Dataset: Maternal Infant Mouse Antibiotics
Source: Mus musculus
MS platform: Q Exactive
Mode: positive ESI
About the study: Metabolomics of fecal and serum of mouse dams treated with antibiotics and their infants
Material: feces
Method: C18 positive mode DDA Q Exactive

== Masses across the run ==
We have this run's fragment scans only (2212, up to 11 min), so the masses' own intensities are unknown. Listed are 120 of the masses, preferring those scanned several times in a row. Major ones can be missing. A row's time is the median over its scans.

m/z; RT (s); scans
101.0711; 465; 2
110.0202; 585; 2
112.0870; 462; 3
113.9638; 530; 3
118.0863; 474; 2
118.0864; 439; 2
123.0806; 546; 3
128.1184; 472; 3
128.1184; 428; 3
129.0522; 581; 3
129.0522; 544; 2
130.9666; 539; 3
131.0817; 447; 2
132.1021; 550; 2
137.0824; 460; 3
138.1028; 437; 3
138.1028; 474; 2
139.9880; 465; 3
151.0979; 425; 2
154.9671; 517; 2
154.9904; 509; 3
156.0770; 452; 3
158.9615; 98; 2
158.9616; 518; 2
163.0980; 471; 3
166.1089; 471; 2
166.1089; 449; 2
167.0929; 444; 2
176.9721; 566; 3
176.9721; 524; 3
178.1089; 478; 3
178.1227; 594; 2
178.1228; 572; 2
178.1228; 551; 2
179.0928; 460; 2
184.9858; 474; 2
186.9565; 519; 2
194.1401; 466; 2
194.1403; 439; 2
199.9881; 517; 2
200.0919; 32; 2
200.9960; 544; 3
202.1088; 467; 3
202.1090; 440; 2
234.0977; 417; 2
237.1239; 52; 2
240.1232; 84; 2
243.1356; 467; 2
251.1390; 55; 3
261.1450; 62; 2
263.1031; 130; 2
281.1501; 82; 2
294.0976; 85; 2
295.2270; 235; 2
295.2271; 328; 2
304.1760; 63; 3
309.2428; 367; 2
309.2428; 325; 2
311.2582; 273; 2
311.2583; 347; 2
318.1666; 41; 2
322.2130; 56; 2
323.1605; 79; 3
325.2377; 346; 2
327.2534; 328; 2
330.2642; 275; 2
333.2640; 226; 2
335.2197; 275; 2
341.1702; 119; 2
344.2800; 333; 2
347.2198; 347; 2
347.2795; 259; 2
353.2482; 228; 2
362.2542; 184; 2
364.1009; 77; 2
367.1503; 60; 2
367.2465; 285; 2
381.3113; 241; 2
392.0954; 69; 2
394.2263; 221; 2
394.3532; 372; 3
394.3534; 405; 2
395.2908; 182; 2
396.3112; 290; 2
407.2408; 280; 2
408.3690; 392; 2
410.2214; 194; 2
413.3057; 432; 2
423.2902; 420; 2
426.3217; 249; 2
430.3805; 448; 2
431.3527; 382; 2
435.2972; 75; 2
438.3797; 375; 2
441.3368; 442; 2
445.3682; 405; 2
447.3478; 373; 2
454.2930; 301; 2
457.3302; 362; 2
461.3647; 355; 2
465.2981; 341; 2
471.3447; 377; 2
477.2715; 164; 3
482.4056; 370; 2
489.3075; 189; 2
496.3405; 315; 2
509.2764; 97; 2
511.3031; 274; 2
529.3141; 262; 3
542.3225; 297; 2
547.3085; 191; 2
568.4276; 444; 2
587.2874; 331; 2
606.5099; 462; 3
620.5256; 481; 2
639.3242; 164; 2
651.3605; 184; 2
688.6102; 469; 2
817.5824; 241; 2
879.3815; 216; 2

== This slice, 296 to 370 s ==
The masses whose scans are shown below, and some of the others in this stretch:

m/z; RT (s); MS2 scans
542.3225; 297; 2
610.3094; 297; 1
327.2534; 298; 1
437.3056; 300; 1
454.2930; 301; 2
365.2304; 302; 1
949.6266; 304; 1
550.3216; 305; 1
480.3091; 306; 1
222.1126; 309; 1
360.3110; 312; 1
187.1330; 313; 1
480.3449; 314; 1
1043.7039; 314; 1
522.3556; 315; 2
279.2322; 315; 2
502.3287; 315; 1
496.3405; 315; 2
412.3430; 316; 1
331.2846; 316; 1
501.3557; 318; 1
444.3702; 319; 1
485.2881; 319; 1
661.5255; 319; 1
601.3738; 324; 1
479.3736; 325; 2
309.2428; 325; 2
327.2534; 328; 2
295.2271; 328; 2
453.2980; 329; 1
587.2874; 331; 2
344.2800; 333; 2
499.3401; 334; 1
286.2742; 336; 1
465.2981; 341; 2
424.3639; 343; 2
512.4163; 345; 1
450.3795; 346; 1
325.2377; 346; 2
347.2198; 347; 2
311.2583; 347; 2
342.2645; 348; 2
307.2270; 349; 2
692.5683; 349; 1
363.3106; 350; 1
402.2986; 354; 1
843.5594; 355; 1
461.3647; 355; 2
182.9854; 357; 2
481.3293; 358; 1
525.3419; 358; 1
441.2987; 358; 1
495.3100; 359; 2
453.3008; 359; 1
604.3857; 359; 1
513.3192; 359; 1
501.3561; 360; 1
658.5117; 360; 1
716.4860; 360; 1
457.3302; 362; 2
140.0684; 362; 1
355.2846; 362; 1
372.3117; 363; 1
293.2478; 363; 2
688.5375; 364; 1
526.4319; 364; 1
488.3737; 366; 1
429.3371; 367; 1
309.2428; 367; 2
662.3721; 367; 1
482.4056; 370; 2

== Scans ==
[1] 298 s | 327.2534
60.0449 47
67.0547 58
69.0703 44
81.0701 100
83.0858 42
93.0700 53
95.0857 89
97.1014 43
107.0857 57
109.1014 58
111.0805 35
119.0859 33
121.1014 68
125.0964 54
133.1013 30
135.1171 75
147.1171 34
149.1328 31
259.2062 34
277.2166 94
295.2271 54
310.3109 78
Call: Likely formula C19H34O4 ([M+H]+, ion C19H35O4+).
Peak formulas, by exact mass: 67.0547 = C5H7+ | 69.0703 = C5H9+ | 81.0701 = C6H9+ | 83.0858 = C6H11+ | 93.0700 = C7H9+ | 95.0857 = C7H11+ | 97.1014 = C7H13+ | 107.0857 = C8H11+ | 109.1014 = C8H13+ | 111.0805 = C7H11O+ | 119.0859 = C9H11+ | 125.0964 = C8H13O+ | 133.1013 = C10H13+ | 135.1171 = C10H15+ (loss of C9H20O4) | 147.1171 = C11H15+ | 149.1328 = C11H17+ (loss of C8H18O4) | 259.2062 = C18H27O+ | 277.2166 = C18H29O2+ | 295.2271 = C18H31O3+ (loss of CH4O)

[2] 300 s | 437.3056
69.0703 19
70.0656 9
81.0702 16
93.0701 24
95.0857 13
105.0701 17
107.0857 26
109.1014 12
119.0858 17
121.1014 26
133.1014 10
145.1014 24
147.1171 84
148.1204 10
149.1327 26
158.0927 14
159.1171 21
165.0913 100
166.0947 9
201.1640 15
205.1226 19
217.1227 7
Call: Composition C29H41O3+; not identified further.
Peak formulas, by exact mass: 69.0703 = C5H9+ | 81.0702 = C6H9+ | 93.0701 = C7H9+ | 95.0857 = C7H11+ | 105.0701 = C8H9+ | 107.0857 = C8H11+ | 109.1014 = C8H13+ | 119.0858 = C9H11+ | 133.1014 = C10H13+ | 145.1014 = C11H13+ | 147.1171 = C11H15+ | 149.1327 = C11H17+ | 159.1171 = C12H15+ | 165.0913 = C10H13O2+ | 201.1640 = C15H21+ | 205.1226 = C13H17O2+ | 217.1227 = C14H17O2+

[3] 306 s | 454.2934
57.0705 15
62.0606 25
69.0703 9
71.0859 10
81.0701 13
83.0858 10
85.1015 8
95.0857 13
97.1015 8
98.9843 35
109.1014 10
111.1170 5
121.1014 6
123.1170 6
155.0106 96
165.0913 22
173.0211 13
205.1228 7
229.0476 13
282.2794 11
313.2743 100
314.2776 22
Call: Fragments are those of a lysophosphatidylethanolamine. Mass fits LPE 16:0, C21H44NO7P, as [M+H]+.
Peak formulas, by exact mass: 57.0705 = C4H9+ | 62.0606 = C2H8NO+ | 69.0703 = C5H9+ | 71.0859 = C5H11+ | 81.0701 = C6H9+ | 83.0858 = C6H11+ | 85.1015 = C6H13+ | 95.0857 = C7H11+ | 97.1015 = C7H13+ | 98.9843 = H4O4P+ | 109.1014 = C8H13+ | 111.1170 = C8H15+ | 123.1170 = C9H15+ | 155.0106 = C3H8O5P+ | 165.0913 = C10H13O2+ | 173.0211 = C3H10O6P+ | 205.1228 = C13H17O2+ | 229.0476 = C6H14O7P+ | 282.2794 = C18H36NO+ (loss of C3H9O6P) | 313.2743 = C19H37O3+ (loss of C2H8NO4P)

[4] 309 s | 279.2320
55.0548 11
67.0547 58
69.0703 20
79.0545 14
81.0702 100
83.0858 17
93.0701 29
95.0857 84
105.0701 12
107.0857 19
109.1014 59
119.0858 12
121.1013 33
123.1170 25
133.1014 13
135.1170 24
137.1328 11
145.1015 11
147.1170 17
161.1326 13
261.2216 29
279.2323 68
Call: Composition C18H31O2+; not identified further. Likely class: Fatty Acyls.
Peak formulas, by exact mass: 55.0548 = C4H7+ | 67.0547 = C5H7+ | 69.0703 = C5H9+ | 79.0545 = C6H7+ | 81.0702 = C6H9+ (loss of C12H22O2) | 83.0858 = C6H11+ (loss of C12H20O2) | 93.0701 = C7H9+ (loss of C11H22O2) | 95.0857 = C7H11+ (loss of C11H20O2) | 105.0701 = C8H9+ (loss of C10H22O2) | 107.0857 = C8H11+ (loss of C10H20O2) | 109.1014 = C8H13+ (loss of C10H18O2) | 119.0858 = C9H11+ (loss of C9H20O2) | 123.1170 = C9H15+ (loss of C9H16O2) | 133.1014 = C10H13+ (loss of C8H18O2) | 135.1170 = C10H15+ (loss of C8H16O2) | 137.1328 = C10H17+ (loss of C8H14O2) | 145.1015 = C11H13+ | 147.1170 = C11H15+ (loss of C7H16O2) | 161.1326 = C12H17+ (loss of C6H14O2) | 261.2216 = C18H29O+ (loss of H2O) | 279.2323 = precursor

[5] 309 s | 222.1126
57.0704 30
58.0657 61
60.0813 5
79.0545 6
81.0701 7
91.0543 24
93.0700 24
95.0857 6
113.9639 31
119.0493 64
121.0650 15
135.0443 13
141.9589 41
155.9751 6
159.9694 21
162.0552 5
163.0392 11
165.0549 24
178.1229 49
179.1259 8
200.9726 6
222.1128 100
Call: Composition C12H16NO3+; not identified further.
Peak formulas, by exact mass: 57.0704 = C4H9+ (loss of C8H7NO3) | 58.0657 = C3H8N+ (loss of C9H8O3) | 60.0813 = C3H10N+ (loss of C9H6O3) | 79.0545 = C6H7+ (loss of C6H9NO3) | 81.0701 = C6H9+ (loss of C6H7NO3) | 91.0543 = C7H7+ (loss of C5H9NO3) | 93.0700 = C7H9+ (loss of C5H7NO3) | 95.0857 = C7H11+ (loss of C5H5NO3) | 119.0493 = C8H7O+ (loss of C4H9NO2) | 121.0650 = C8H9O+ (loss of C4H7NO2) | 135.0443 = C8H7O2+ (loss of C4H9NO) | 162.0552 = C9H8NO2+ (loss of C3H8O) | 163.0392 = C9H7O3+ (loss of C3H9N) | 165.0549 = C9H9O3+ (loss of C3H7N) | 178.1229 = C11H16NO+ (loss of CO2) | 222.1128 = precursor

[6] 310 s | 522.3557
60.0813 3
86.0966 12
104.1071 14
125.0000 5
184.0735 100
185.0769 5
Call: Level 3: LPC 18:1 | C26H52NO7P | [M+H]+.
Peak formulas, by exact mass: 86.0966 = C5H12N+ | 104.1071 = C5H14NO+ | 125.0000 = C2H6O4P+ | 184.0735 = C5H15NO4P+

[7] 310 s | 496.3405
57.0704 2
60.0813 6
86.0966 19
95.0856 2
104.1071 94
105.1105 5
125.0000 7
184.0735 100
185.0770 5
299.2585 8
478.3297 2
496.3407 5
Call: lysophosphatidylcholine; LPC 16:0; C24H50NO7P; [M+H]+.
Peak formulas, by exact mass: 60.0813 = C3H10N+ | 86.0966 = C5H12N+ | 104.1071 = C5H14NO+ | 125.0000 = C2H6O4P+ | 184.0735 = C5H15NO4P+ | 299.2585 = C18H35O3+ (loss of C6H16NO4P) | 496.3407 = precursor

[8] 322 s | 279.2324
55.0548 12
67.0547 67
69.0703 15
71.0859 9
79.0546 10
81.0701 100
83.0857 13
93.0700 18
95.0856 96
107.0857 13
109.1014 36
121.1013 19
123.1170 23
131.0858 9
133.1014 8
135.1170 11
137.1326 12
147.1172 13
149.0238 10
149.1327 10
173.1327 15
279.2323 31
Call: Composition C18H31O2+; not identified further. Likely class: Fatty Acyls.
Peak formulas, by exact mass: 55.0548 = C4H7+ | 67.0547 = C5H7+ | 69.0703 = C5H9+ | 71.0859 = C5H11+ | 79.0546 = C6H7+ | 81.0701 = C6H9+ (loss of C12H22O2) | 83.0857 = C6H11+ (loss of C12H20O2) | 93.0700 = C7H9+ (loss of C11H22O2) | 95.0856 = C7H11+ (loss of C11H20O2) | 107.0857 = C8H11+ (loss of C10H20O2) | 109.1014 = C8H13+ (loss of C10H18O2) | 123.1170 = C9H15+ (loss of C9H16O2) | 131.0858 = C10H11+ | 133.1014 = C10H13+ (loss of C8H18O2) | 135.1170 = C10H15+ (loss of C8H16O2) | 137.1326 = C10H17+ (loss of C8H14O2) | 147.1172 = C11H15+ (loss of C7H16O2) | 149.1327 = C11H17+ (loss of C7H14O2) | 279.2323 = precursor

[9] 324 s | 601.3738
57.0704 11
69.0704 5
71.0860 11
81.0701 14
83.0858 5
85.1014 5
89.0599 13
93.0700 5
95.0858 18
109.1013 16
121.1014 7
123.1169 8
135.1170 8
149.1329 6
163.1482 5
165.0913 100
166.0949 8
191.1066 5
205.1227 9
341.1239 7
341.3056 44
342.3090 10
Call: Likely formula C35H52O8 ([M+H]+, ion C35H53O8+).
Peak formulas, by exact mass: 57.0704 = C4H9+ | 69.0704 = C5H9+ | 71.0860 = C5H11+ | 81.0701 = C6H9+ | 83.0858 = C6H11+ | 85.1014 = C6H13+ | 93.0700 = C7H9+ | 95.0858 = C7H11+ | 109.1013 = C8H13+ | 123.1169 = C9H15+ | 135.1170 = C10H15+ | 149.1329 = C11H17+ | 163.1482 = C12H19+ | 165.0913 = C10H13O2+ | 191.1066 = C12H15O2+ | 205.1227 = C13H17O2+ | 341.1239 = C16H21O8+ | 341.3056 = C21H41O3+

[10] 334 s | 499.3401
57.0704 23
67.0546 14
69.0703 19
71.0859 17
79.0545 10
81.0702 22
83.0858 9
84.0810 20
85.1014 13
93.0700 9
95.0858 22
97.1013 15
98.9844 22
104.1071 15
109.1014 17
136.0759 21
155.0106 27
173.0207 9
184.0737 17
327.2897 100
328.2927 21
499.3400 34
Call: Low-mass fragments fit 136.0759 C8H10NO+, 109.1014 C8H13+, 104.1071 C5H14NO+, 97.1013 C7H13+, 95.0858 C7H11+, 93.0700 C7H9+, 85.1014 C6H13+, 84.0810 C5H10N+, 83.0858 C6H11+, 81.0702 C6H9+, 79.0545 C6H7+, 71.0859 C5H11+, 69.0703 C5H9+, 67.0546 C5H7+, 57.0704 C4H9+.

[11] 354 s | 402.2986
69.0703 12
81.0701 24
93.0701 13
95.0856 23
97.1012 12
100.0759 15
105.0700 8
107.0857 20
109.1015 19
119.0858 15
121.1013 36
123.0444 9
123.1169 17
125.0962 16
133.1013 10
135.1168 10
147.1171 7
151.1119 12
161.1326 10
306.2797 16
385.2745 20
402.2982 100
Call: Tentatively the lipid FA 18:2 amide of valine (C23H41NO3, [M+Na]+). Another ion of the same compound would help confirm this.
Peak formulas, by exact mass: 69.0703 = C5H9+ | 81.0701 = C6H9+ | 93.0701 = C7H9+ | 95.0856 = C7H11+ | 97.1012 = C7H13+ | 100.0759 = C5H10NO+ | 105.0700 = C8H9+ | 107.0857 = C8H11+ | 109.1015 = C8H13+ | 119.0858 = C9H11+ | 123.0444 = C7H7O2+ | 123.1169 = C9H15+ | 125.0962 = C8H13O+ | 133.1013 = C10H13+ | 135.1168 = C10H15+ | 147.1171 = C11H15+ | 151.1119 = C10H15O+ | 161.1326 = C12H17+ | 306.2797 = C20H36NO+ (loss of C3H5NaO2) | 402.2982 = precursor

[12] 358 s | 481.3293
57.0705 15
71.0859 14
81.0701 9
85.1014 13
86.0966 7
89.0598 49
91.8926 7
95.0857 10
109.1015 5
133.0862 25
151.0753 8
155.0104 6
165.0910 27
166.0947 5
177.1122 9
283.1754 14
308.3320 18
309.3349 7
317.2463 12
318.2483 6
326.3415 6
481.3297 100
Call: Low-mass fragments fit 133.0862 C6H13O3+, 109.1015 C8H13+, 95.0857 C7H11+, 89.0598 C4H9O2+, 86.0966 C5H12N+, 85.1014 C6H13+, 81.0701 C6H9+, 71.0859 C5H11+, 57.0705 C4H9+.

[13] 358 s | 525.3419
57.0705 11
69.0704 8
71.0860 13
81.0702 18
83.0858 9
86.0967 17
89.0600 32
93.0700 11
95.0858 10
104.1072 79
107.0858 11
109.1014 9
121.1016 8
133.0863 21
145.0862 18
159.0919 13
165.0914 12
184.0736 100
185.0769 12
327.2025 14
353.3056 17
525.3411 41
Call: Low-mass fragments fit 165.0914 C10H13O2+, 159.0919 C10H11N2+, 145.0862 C7H13O3+, 133.0863 C6H13O3+, 109.1014 C8H13+, 107.0858 C8H11+, 104.1072 C5H14NO+, 95.0858 C7H11+, 93.0700 C7H9+, 89.0600 C4H9O2+, 86.0967 C5H12N+, 83.0858 C6H11+, 81.0702 C6H9+, 71.0860 C5H11+, 69.0704 C5H9+.

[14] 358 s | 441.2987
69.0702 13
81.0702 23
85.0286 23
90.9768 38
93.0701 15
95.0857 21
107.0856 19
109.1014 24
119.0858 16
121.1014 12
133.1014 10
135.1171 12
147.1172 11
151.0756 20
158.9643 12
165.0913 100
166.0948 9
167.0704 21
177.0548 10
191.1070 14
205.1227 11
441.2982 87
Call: Tentative composition C26H42NaO4+.
Peak formulas, by exact mass: 69.0702 = C5H9+ | 81.0702 = C6H9+ | 85.0286 = C4H5O2+ | 93.0701 = C7H9+ | 95.0857 = C7H11+ | 107.0856 = C8H11+ | 109.1014 = C8H13+ | 119.0858 = C9H11+ | 133.1014 = C10H13+ | 135.1171 = C10H15+ | 147.1172 = C11H15+ | 151.0756 = C9H11O2+ | 165.0913 = C10H13O2+ | 167.0704 = C9H11O3+ | 177.0548 = C10H9O3+ | 191.1070 = C12H15O2+ | 205.1227 = C13H17O2+ | 441.2982 = precursor
Structure candidates for C26H42O4 [M+Na]+, most likely first: 11'-Carboxy-alpha-chromanol, Cc1c(C)c2c(c(C)c1O)CCC(C)(CCCC(C)CCCC(C)CCC(=O)O)O2 0.29 | Cc1c(C)c2c(c(C)c1OCOCO)CCC(C)(C=CCC(C)CCCC(C)C)O2 0.11 | not listed 0.60

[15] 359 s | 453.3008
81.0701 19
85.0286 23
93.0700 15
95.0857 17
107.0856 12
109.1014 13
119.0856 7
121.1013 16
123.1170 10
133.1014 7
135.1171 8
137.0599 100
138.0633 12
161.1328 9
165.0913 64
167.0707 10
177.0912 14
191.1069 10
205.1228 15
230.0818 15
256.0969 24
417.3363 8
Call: Tentative composition C29H41O4+.
Peak formulas, by exact mass: 81.0701 = C6H9+ | 85.0286 = C4H5O2+ | 93.0700 = C7H9+ | 95.0857 = C7H11+ | 107.0856 = C8H11+ | 109.1014 = C8H13+ | 119.0856 = C9H11+ | 123.1170 = C9H15+ | 133.1014 = C10H13+ | 135.1171 = C10H15+ | 137.0599 = C8H9O2+ | 161.1328 = C12H17+ | 165.0913 = C10H13O2+ | 167.0707 = C9H11O3+ | 177.0912 = C11H13O2+ | 191.1069 = C12H15O2+ | 205.1228 = C13H17O2+
Structure candidates for C29H40O4 [M+H]+, most likely first: dihydrocelastrol, Cc1c(O)c(O)cc2c1CC=C1C2(C)CCC2(C)C3CC(C)(C(=O)O)CCC3(C)CCC12C 0.48 | not listed 0.52

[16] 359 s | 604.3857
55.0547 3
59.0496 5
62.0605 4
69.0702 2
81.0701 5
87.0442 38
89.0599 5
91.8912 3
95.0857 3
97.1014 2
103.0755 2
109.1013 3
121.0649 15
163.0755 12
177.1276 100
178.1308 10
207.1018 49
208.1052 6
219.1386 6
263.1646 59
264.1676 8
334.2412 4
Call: [M+NH4]+ of C34H50O8, probably Cc1cc(CCC(=O)OCCOCCOCCOC(=O)CCc2cc(C)c(O)c(C(C)(C)C)c2)cc(C(C)(C)C)c1O. Likely class: Benzene and substituted derivatives.
Peak formulas, by exact mass: 59.0496 = C3H7O+ | 81.0701 = C6H9+ | 87.0442 = C4H7O2+ | 121.0649 = C8H9O+ | 163.0755 = C10H11O2+ | 177.1276 = C12H17O+ (*Cc1cc(C)c(O)c(C(C)(C)C)c1) | 207.1018 = C12H15O3+ | 219.1386 = C14H19O2+ (*C(=O)CCc1cc(C)c(O)c(C(C)(C)C)c1) | 263.1646 = C16H23O3+ (*CCOC(=O)CCc1cc(C)c(O)c(C(C)(C)C)c1)
Structure candidates for C34H50O8 [M+NH4]+, most likely first: Cc1cc(CCC(=O)OCCOCCOCCOC(=O)CCc2cc(C)c(O)c(C(C)(C)C)c2)cc(C(C)(C)C)c1O 0.84 | not listed 0.16

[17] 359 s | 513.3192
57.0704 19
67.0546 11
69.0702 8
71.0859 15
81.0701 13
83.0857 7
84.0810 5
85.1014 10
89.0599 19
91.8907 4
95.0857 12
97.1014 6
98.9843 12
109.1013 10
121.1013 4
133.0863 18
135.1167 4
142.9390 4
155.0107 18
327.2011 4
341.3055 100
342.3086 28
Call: Tentatively the lipid LPG 18:0 (C24H49O9P, [M+H]+).
Peak formulas, by exact mass: 57.0704 = C4H9+ | 67.0546 = C5H7+ | 69.0702 = C5H9+ | 71.0859 = C5H11+ | 81.0701 = C6H9+ | 83.0857 = C6H11+ | 85.1014 = C6H13+ | 89.0599 = C4H9O2+ | 95.0857 = C7H11+ | 97.1014 = C7H13+ | 98.9843 = H4O4P+ | 109.1013 = C8H13+ | 133.0863 = C6H13O3+ | 155.0107 = C3H8O5P+ | 341.3055 = C21H41O3+ (loss of C3H9O6P)

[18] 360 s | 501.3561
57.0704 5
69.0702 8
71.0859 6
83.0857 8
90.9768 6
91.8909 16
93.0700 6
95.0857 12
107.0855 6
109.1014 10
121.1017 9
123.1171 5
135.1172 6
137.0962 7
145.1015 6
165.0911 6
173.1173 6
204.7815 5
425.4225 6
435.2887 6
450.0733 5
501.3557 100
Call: Likely formula C29H50O5 ([M+Na]+, ion C29H50NaO5+). Likely class: Prenol lipids. Another ion of the same compound would help confirm this.
Peak formulas, by exact mass: 57.0704 = C4H9+ | 69.0702 = C5H9+ | 71.0859 = C5H11+ | 83.0857 = C6H11+ | 93.0700 = C7H9+ | 95.0857 = C7H11+ | 107.0855 = C8H11+ | 109.1014 = C8H13+ | 123.1171 = C9H15+ | 135.1172 = C10H15+ | 137.0962 = C9H13O+ | 145.1015 = C11H13+ | 165.0911 = C10H13O2+ | 173.1173 = C9H17O3+ | 501.3557 = precursor

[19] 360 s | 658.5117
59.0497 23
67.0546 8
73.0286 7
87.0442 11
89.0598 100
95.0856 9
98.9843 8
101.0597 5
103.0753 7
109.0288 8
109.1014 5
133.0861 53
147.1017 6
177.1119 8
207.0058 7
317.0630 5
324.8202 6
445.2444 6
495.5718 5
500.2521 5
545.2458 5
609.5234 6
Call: Tentative composition C33H72NO11+.
Peak formulas, by exact mass: 59.0497 = C3H7O+ | 67.0546 = C5H7+ | 73.0286 = C3H5O2+ | 87.0442 = C4H7O2+ | 89.0598 = C4H9O2+ | 95.0856 = C7H11+ | 101.0597 = C5H9O2+ | 103.0753 = C5H11O2+ | 109.0288 = C6H5O2+ | 109.1014 = C8H13+ | 133.0861 = C6H13O3+ | 147.1017 = C7H15O3+ | 177.1119 = C8H17O4+
Structure candidates for C33H68O11 [M+NH4]+, most likely first: C13-Alcohol-10-ethoxylate, CCCCCCCCCCCCCOCCOCCOCCOCCOCCOCCOCCOCCOCCOCCO 0.19 | not listed 0.81

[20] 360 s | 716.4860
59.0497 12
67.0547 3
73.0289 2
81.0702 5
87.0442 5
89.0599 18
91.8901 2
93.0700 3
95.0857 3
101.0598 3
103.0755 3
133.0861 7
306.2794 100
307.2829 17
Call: Low-mass fragments fit 133.0861 C6H13O3+, 89.0599 C4H9O2+, 59.0497 C3H7O+.

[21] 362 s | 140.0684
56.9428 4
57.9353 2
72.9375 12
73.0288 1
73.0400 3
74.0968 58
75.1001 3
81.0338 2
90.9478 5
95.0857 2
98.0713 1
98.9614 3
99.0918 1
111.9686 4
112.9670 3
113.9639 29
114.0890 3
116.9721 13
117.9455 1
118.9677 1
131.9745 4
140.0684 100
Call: Low-mass fragments fit 73.0400 C2H5N2O+.

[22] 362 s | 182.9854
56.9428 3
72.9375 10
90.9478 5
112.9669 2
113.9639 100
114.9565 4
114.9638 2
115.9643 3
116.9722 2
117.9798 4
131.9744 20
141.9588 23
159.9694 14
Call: Likely inorganic or metal-containing ion.

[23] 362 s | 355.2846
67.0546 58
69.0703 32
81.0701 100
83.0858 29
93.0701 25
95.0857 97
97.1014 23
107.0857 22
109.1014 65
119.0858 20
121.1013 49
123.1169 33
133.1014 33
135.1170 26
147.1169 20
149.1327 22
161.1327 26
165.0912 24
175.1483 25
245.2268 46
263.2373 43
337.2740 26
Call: Likely formula C21H38O4 ([M+H]+, ion C21H39O4+).
Peak formulas, by exact mass: 67.0546 = C5H7+ | 69.0703 = C5H9+ | 81.0701 = C6H9+ | 83.0858 = C6H11+ | 93.0701 = C7H9+ | 95.0857 = C7H11+ | 97.1014 = C7H13+ | 107.0857 = C8H11+ | 109.1014 = C8H13+ | 119.0858 = C9H11+ | 123.1169 = C9H15+ | 133.1014 = C10H13+ | 135.1170 = C10H15+ | 147.1169 = C11H15+ | 149.1327 = C11H17+ | 161.1327 = C12H17+ | 165.0912 = C10H13O2+ | 175.1483 = C13H19+ | 245.2268 = C18H29+ | 263.2373 = C18H31O+ (loss of C3H8O3) | 337.2740 = C21H37O3+ (loss of H2O)

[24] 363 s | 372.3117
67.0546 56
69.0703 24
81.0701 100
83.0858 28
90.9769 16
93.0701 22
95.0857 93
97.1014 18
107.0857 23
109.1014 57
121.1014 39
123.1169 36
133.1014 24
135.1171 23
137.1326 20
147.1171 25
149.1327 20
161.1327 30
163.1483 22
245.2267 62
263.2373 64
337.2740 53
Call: Appears at about the same time as scan 23, and the two masses fit one molecule, C21H38O4, as [M+H]+ there and [M+NH4]+ here. [M+NH4]+ of MG 18:2, C21H38O4; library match, given at the level the spectrum supports. Class: monoacylglycerol.
Peak formulas, by exact mass: 81.0701 = C6H9+ | 83.0858 = C6H11+ | 93.0701 = C7H9+ | 95.0857 = C7H11+ | 97.1014 = C7H13+ | 107.0857 = C8H11+ | 109.1014 = C8H13+ | 123.1169 = C9H15+ | 133.1014 = C10H13+ | 135.1171 = C10H15+ | 137.1326 = C10H17+ | 147.1171 = C11H15+ | 149.1327 = C11H17+ | 161.1327 = C12H17+ | 163.1483 = C12H19+ | 245.2267 = C18H29+ | 263.2373 = C18H31O+ | 337.2740 = C21H37O3+ (loss of H2O + NH3)

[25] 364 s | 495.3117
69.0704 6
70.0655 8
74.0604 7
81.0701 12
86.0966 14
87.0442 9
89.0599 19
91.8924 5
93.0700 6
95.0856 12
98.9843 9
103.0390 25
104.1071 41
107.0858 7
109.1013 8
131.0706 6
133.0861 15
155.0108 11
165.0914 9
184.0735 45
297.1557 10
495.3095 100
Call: Low-mass fragments fit 165.0914 C10H13O2+, 133.0861 C6H13O3+, 131.0706 C6H11O3+, 109.1013 C8H13+, 107.0858 C8H11+, 104.1071 C5H14NO+, 103.0390 C4H7O3+, 95.0856 C7H11+, 93.0700 C7H9+, 89.0599 C4H9O2+, 87.0442 C4H7O2+, 86.0966 C5H12N+, 81.0701 C6H9+, 74.0604 C3H8NO+, 70.0655 C4H8N+, 69.0704 C5H9+.

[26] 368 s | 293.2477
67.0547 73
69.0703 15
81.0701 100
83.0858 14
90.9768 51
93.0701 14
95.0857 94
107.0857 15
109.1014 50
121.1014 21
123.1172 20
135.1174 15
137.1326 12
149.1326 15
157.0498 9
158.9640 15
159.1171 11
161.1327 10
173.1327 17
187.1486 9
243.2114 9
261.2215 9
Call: Tentatively the lipid FA 18:3 methyl ester (C19H32O2, [M+H]+).
Peak formulas, by exact mass: 67.0547 = C5H7+ | 69.0703 = C5H9+ | 81.0701 = C6H9+ | 83.0858 = C6H11+ | 93.0701 = C7H9+ | 95.0857 = C7H11+ (loss of C12H22O2) | 107.0857 = C8H11+ (loss of C11H22O2) | 109.1014 = C8H13+ (loss of C11H20O2) | 123.1172 = C9H15+ (loss of C10H18O2) | 135.1174 = C10H15+ (loss of C9H18O2) | 137.1326 = C10H17+ (loss of C9H16O2) | 149.1326 = C11H17+ (loss of C8H16O2) | 159.1171 = C12H15+ | 161.1327 = C12H17+ (loss of C7H16O2) | 243.2114 = C18H27+ | 261.2215 = C18H29O+ (loss of CH4O)

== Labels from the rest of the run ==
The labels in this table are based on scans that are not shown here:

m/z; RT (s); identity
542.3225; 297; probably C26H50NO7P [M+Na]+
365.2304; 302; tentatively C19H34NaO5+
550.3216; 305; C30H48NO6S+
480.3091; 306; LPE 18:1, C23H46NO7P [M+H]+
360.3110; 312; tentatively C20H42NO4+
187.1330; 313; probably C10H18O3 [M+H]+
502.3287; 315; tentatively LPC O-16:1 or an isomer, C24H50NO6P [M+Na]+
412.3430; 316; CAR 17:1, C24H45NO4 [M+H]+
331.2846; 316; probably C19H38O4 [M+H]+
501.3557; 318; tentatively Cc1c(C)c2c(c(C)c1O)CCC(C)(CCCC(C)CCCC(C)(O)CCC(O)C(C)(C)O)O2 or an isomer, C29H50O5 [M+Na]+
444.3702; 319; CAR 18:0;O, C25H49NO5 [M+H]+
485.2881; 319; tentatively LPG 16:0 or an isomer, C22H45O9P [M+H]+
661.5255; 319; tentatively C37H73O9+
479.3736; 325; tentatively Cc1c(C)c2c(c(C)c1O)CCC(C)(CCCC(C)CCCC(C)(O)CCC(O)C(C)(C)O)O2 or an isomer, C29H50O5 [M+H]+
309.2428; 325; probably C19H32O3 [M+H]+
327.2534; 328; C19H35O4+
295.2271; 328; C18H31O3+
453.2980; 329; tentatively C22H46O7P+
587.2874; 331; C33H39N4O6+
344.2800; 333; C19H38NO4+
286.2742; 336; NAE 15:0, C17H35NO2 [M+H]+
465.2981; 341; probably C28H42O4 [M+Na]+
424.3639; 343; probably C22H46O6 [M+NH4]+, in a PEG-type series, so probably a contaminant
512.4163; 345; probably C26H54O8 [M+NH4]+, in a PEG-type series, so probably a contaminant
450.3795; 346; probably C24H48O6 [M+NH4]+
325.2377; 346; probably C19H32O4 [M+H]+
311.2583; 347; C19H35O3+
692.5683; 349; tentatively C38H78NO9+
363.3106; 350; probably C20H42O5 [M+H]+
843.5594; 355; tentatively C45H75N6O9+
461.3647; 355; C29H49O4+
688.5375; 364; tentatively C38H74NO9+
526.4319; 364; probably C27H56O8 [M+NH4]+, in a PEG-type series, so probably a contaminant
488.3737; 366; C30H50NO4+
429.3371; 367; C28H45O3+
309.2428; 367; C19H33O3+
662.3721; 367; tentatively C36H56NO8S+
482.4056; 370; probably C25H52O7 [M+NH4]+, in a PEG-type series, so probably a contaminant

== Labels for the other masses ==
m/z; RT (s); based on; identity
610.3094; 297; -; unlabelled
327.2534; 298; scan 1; probably C19H34O4 [M+H]+
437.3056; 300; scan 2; C29H41O3+
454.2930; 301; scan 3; LPE 16:0, C21H44NO7P [M+H]+
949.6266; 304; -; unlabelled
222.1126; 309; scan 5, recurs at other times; C12H16NO3+ (perhaps background, or a peak's tail)
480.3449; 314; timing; probably [M+H]+ of the molecule that gives 502.3287 (tentatively LPC O-16:1 or an isomer)
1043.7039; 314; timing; probably [2M+H]+ of the molecule that gives 522.3556 (LPC 18:1)
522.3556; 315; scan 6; LPC 18:1, C26H52NO7P [M+H]+
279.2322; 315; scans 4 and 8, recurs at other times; C18H31O2+ (perhaps background, or a peak's tail)
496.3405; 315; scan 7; LPC 16:0, C24H50NO7P [M+H]+
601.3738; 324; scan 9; probably C35H52O8 [M+H]+
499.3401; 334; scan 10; unlabelled
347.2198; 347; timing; probably [M+Na]+ of the molecule that gives 325.2377 (C19H32O4)
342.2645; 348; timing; probably [M+NH4]+ of the molecule that gives 325.2377 (C19H32O4)
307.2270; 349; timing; probably [M+H-H2O]+ of the molecule that gives 325.2377 (C19H32O4)
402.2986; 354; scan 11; tentatively FA 18:2 amide of valine, C23H41NO3 [M+Na]+
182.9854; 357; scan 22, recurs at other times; probably an inorganic or metal-containing ion (perhaps background, or a peak's tail)
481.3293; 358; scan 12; unlabelled
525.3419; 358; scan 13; unlabelled
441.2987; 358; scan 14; tentatively C26H42NaO4+
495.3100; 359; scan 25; unlabelled
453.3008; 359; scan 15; tentatively C29H41O4+
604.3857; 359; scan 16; likely Cc1cc(CCC(=O)OCCOCCOCCOC(=O)CCc2cc(C)c(O)c(C(C)(C)C)c2)cc(C(C)(C)C)c1O, C34H50O8 [M+NH4]+, usually a lab contaminant
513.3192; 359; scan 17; tentatively LPG 18:0, C24H49O9P [M+H]+
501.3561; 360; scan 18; probably C29H50O5 [M+Na]+
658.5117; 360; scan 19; tentatively C33H72NO11+
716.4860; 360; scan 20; unlabelled
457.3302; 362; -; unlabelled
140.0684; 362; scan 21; unlabelled
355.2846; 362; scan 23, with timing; probably [M+H]+ of the molecule that gives 372.3117 (putatively MG 18:2)
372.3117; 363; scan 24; putatively MG 18:2, C21H38O4 [M+NH4]+
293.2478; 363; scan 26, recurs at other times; tentatively FA 18:3 methyl ester, C19H32O2 [M+H]+ (perhaps background, or a peak's tail)

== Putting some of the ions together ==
- At 315 s, 2 masses probably come from one molecule, LPC 18:1 (C26H52NO7P): 522.3556 [M+H]+ and 1043.7039 [2M+H]+.
- At 315 s, 2 masses probably come from one molecule, tentatively LPC O-16:1 or an isomer (C24H50NO6P): 502.3287 [M+Na]+ and 480.3449 [M+H]+.
- At 346 s, 4 masses probably come from one molecule, C19H32O4: 325.2377 [M+H]+, 347.2198 [M+Na]+, 342.2645 [M+NH4]+ and 307.2270 [M+H-H2O]+.
- At 363 s, 2 masses probably come from one molecule, putatively MG 18:2 (C21H38O4): 372.3117 [M+NH4]+ and 355.2846 [M+H]+.